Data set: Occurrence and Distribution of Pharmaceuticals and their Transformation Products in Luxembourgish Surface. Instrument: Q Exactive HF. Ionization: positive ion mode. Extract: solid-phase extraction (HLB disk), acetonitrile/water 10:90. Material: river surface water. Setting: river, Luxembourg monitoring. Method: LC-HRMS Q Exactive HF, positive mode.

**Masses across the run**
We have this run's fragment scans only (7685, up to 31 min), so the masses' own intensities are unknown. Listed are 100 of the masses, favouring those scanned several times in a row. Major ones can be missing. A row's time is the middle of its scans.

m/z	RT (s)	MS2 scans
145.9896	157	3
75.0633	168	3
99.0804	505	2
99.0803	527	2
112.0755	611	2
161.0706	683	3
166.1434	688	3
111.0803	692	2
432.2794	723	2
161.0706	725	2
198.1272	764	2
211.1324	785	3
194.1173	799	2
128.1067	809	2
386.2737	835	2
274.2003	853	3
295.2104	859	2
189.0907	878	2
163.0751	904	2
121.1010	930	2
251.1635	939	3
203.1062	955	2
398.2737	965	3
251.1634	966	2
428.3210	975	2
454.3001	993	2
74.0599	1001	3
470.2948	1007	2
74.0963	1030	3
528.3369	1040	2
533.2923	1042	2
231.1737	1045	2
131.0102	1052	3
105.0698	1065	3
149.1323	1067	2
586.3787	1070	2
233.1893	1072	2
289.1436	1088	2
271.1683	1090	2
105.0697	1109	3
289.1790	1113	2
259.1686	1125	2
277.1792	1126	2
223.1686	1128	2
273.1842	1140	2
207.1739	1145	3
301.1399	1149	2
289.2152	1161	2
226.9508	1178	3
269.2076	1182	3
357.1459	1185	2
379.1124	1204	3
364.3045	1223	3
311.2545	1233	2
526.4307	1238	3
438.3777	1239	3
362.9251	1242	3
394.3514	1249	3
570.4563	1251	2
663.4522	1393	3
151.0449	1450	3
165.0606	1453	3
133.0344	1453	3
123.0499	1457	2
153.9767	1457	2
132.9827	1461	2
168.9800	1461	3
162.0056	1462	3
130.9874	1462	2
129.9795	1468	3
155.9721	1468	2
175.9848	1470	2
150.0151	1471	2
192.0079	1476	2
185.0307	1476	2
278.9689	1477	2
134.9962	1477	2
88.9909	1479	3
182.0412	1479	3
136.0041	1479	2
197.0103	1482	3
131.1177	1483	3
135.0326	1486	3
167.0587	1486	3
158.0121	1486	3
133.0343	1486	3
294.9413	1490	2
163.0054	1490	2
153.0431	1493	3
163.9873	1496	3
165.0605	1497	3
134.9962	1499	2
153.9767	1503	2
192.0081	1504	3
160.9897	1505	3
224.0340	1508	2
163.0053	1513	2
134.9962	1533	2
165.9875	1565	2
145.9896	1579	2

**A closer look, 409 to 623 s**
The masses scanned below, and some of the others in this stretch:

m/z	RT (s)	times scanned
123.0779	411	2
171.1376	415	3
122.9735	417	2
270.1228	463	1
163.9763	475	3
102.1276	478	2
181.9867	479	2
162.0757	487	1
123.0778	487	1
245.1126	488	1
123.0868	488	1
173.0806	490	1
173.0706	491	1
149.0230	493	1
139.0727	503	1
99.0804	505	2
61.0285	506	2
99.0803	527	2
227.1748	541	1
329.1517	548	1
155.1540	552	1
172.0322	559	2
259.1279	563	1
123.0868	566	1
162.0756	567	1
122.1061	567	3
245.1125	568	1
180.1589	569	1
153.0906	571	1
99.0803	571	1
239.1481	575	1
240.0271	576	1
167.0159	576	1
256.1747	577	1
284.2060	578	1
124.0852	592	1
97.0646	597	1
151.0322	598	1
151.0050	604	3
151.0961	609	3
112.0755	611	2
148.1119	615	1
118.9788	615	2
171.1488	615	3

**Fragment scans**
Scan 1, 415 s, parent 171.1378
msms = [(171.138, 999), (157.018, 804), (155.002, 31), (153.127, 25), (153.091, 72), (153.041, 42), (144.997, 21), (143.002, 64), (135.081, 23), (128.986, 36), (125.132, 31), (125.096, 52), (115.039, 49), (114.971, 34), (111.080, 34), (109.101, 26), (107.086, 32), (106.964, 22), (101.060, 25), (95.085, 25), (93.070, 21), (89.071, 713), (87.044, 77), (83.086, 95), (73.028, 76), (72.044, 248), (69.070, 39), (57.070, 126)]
Ion C10H19O2+, likely [M+H]+ of C10H18O2; structure open.

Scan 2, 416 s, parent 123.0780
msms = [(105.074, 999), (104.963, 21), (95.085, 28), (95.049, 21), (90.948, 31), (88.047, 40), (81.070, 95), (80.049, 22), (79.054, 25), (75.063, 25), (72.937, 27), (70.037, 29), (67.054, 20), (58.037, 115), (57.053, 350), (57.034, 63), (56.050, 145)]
Low-mass fragments fit 81.070 C6H9+, 57.034 C3H5O+, 56.050 C3H6N+.

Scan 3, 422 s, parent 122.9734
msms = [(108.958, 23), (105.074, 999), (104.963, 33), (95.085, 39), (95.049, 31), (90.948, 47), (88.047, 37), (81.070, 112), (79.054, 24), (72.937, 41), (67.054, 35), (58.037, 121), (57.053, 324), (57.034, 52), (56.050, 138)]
Not annotated.

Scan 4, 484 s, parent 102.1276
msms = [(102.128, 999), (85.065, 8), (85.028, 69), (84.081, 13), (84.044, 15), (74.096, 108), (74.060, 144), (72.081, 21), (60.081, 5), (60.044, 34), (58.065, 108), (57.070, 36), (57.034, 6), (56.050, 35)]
The ion is C6H16N+.

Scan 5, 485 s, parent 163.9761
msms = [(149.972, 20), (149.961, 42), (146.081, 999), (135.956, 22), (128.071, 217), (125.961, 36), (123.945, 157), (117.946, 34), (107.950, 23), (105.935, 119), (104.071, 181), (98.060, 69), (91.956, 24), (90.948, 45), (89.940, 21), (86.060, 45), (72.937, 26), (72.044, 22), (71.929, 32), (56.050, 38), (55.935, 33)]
Reads as inorganic or metal-containing ion. This scan alone may not settle the call.

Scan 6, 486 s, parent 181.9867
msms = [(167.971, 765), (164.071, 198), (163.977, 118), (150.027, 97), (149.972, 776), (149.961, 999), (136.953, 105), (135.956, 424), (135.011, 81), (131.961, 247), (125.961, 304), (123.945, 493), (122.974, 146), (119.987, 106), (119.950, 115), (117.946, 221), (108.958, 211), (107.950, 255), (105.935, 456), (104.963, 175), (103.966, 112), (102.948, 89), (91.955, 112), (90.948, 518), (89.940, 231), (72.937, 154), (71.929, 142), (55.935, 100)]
Reads as inorganic or metal-containing ion.

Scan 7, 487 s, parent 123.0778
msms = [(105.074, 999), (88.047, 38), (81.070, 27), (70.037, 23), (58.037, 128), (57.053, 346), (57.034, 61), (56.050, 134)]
Low-mass fragments fit 57.034 C3H5O+, 56.050 C3H6N+.

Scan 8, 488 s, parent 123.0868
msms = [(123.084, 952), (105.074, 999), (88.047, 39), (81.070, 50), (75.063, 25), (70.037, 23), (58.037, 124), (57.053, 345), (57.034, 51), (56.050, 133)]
Unknown.

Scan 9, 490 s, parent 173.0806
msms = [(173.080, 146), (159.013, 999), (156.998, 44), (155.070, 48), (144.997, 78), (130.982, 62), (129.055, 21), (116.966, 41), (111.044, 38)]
Tentative composition C8H13O4+. May be an in-source fragment. Much of the strong signal is not assigned to this ion.

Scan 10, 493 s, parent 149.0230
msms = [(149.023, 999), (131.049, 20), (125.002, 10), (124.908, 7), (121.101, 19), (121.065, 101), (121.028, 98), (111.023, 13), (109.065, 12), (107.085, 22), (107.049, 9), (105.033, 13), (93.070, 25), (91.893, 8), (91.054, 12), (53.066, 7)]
Tentative composition C8H5O3+. This scan alone may not settle the call.

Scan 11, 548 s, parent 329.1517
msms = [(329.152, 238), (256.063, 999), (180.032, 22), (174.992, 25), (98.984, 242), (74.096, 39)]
[M+H]+ of C15H24N2O4S; best candidate, uncertain: tiapride, CCN(CC)CCNC(=O)c1cc(S(C)(=O)=O)ccc1OC. Likely class: Benzene and substituted derivatives.
Ranked candidates for C15H24N2O4S [M+H]+:
  tiapride, CCN(CC)CCNC(=O)c1cc(S(C)(=O)=O)ccc1OC: 0.69
  CCN(CC)CCNC(=O)c1cc(S(=O)(=O)CC)ccc1O (in silico): 0.03
  none of these: 0.28
Assigned peaks:
  329.152 = C15H25N2O4S+ (precursor)
  256.063 = C11H14NO4S+

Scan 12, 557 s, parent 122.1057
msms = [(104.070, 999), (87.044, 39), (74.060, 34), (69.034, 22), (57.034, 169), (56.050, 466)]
No annotation.

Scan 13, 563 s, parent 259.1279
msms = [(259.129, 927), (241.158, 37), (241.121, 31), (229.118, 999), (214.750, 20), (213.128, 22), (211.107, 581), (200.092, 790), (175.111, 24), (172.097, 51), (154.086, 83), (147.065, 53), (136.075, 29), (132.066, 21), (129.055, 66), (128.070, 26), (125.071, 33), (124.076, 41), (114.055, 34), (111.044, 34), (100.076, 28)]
Tentative composition C11H19N2O5+.
Assigned peaks:
  259.129 = C11H19N2O5+ (precursor)
  229.118 = C10H17N2O4+
  211.107 = C10H15N2O3+
  200.092 = C9H14NO4+
  172.097 = C8H14NO3+
  154.086 = C8H12NO2+
  147.065 = C6H11O4+
  129.055 = C6H9O3+
  124.076 = C7H10NO+

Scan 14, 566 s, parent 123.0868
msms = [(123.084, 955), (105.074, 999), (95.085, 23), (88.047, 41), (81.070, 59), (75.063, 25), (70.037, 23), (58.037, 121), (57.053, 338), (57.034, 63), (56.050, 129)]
Not annotated.

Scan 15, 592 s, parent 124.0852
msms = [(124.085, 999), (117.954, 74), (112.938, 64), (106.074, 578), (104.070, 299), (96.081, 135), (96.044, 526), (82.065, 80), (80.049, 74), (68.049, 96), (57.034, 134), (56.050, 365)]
Losses from the precursor: H2O to 106.074. Low-mass fragments fit 96.081 C6H10N+, 82.065 C5H8N+, 80.049 C5H6N+, 68.049 C4H6N+, 56.050 C3H6N+.

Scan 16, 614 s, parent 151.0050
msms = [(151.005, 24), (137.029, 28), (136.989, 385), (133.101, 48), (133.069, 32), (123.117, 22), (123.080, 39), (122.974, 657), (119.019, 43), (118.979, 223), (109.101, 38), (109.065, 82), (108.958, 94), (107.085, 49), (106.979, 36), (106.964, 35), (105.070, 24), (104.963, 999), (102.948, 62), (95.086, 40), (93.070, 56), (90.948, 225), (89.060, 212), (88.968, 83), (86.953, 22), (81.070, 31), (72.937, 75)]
Reads as inorganic or metal-containing ion.

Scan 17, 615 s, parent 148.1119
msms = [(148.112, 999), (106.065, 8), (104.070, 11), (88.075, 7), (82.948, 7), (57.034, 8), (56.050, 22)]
Ion C10H14N+, likely [M+H]+ of C10H13N; structure open.

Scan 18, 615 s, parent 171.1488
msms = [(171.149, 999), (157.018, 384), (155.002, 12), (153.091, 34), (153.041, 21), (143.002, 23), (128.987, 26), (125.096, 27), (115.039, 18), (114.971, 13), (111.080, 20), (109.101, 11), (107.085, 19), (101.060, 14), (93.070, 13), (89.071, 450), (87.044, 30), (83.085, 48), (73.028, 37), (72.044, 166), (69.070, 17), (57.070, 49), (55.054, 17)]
[M+H]+ of C9H18N2O; a weak lead is 3-Cyclohexyl-1,1-dimethylurea, CN(C)C(=O)NC1CCCCC1 or something close to it.
Ranked candidates for C9H18N2O [M+H]+:
  3-Cyclohexyl-1,1-dimethylurea, CN(C)C(=O)NC1CCCCC1: 0.29
  none of these: 0.71
Assigned peaks:
  171.149 = C9H19N2O+ (precursor)
  125.096 = C8H13O+
  111.080 = C7H11O+
  107.085 = C8H11+
  89.071 = C3H9N2O+
  83.085 = C6H11+
  72.044 = C3H6NO+
  57.070 = C4H9+

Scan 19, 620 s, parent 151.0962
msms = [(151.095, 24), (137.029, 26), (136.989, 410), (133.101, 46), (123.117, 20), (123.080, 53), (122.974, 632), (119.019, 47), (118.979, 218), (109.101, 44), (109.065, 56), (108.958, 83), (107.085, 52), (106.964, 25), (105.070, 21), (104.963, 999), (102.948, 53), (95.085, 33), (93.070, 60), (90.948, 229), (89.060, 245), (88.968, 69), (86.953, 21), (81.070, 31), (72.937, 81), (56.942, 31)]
Ion C6H15O4+, likely [M+H]+ of C6H14O4; structure open. Much of the strong signal is not assigned to this ion.

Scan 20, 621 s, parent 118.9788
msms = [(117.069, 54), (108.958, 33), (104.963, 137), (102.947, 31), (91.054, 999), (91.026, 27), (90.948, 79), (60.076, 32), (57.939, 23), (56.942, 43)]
No confident match or formula.

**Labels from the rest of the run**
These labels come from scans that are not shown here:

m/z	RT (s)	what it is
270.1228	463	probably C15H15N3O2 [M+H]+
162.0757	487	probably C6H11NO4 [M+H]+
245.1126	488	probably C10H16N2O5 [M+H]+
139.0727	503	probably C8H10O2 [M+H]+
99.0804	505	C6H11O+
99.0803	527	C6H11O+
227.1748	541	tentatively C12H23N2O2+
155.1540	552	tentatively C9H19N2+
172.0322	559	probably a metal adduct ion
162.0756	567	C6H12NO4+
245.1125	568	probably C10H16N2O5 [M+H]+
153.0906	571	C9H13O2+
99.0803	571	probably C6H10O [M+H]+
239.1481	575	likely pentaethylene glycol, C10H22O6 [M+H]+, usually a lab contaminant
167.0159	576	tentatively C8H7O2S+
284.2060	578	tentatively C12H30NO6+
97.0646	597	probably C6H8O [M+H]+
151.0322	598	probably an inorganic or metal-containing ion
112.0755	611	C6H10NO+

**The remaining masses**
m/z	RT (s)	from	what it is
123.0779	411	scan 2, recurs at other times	unknown (perhaps background, or a peak's tail)
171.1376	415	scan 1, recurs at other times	probably C10H18O2 [M+H]+ (perhaps background, or a peak's tail)
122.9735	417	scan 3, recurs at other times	unknown (perhaps background, or a peak's tail)
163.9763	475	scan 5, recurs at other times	probably an inorganic or metal-containing ion (perhaps background, or a peak's tail)
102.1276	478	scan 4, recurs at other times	probably C6H16N+ (perhaps background, or a peak's tail)
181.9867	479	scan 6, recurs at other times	probably an inorganic or metal-containing ion (perhaps background, or a peak's tail)
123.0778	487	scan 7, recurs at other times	unknown (perhaps background, or a peak's tail)
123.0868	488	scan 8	unknown
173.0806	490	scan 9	tentatively C8H13O4+ (the spectrum may be mixed)
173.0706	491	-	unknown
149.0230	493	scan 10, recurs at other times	tentatively C8H5O3+ (perhaps background, or a peak's tail)
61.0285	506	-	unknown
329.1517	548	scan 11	tentatively tiapride, C15H24N2O4S [M+H]+
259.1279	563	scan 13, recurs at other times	tentatively C11H19N2O5+ (perhaps background, or a peak's tail)
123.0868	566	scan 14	unknown
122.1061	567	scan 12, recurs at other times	unknown (perhaps background, or a peak's tail)
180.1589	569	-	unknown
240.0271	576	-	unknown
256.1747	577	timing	probably [M+NH4]+ of the molecule that gives 239.1481 (likely pentaethylene glycol), usually a lab contaminant
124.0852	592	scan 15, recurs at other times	unknown (perhaps background, or a peak's tail)
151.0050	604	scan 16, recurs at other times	probably an inorganic or metal-containing ion (perhaps background, or a peak's tail)
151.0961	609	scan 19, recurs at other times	probably C6H14O4 [M+H]+ (the spectrum may be mixed) (perhaps background, or a peak's tail)
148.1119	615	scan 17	probably C10H13N [M+H]+
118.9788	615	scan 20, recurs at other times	unknown (perhaps background, or a peak's tail)
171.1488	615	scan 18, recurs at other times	tentatively 3-Cyclohexyl-1,1-dimethylurea or an isomer, C9H18N2O [M+H]+ (perhaps background, or a peak's tail)

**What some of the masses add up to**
- At 575 s, 2 masses probably come from one molecule, likely pentaethylene glycol (C10H22O6), usually a lab contaminant: 239.1481 [M+H]+ and 256.1747 [M+NH4]+.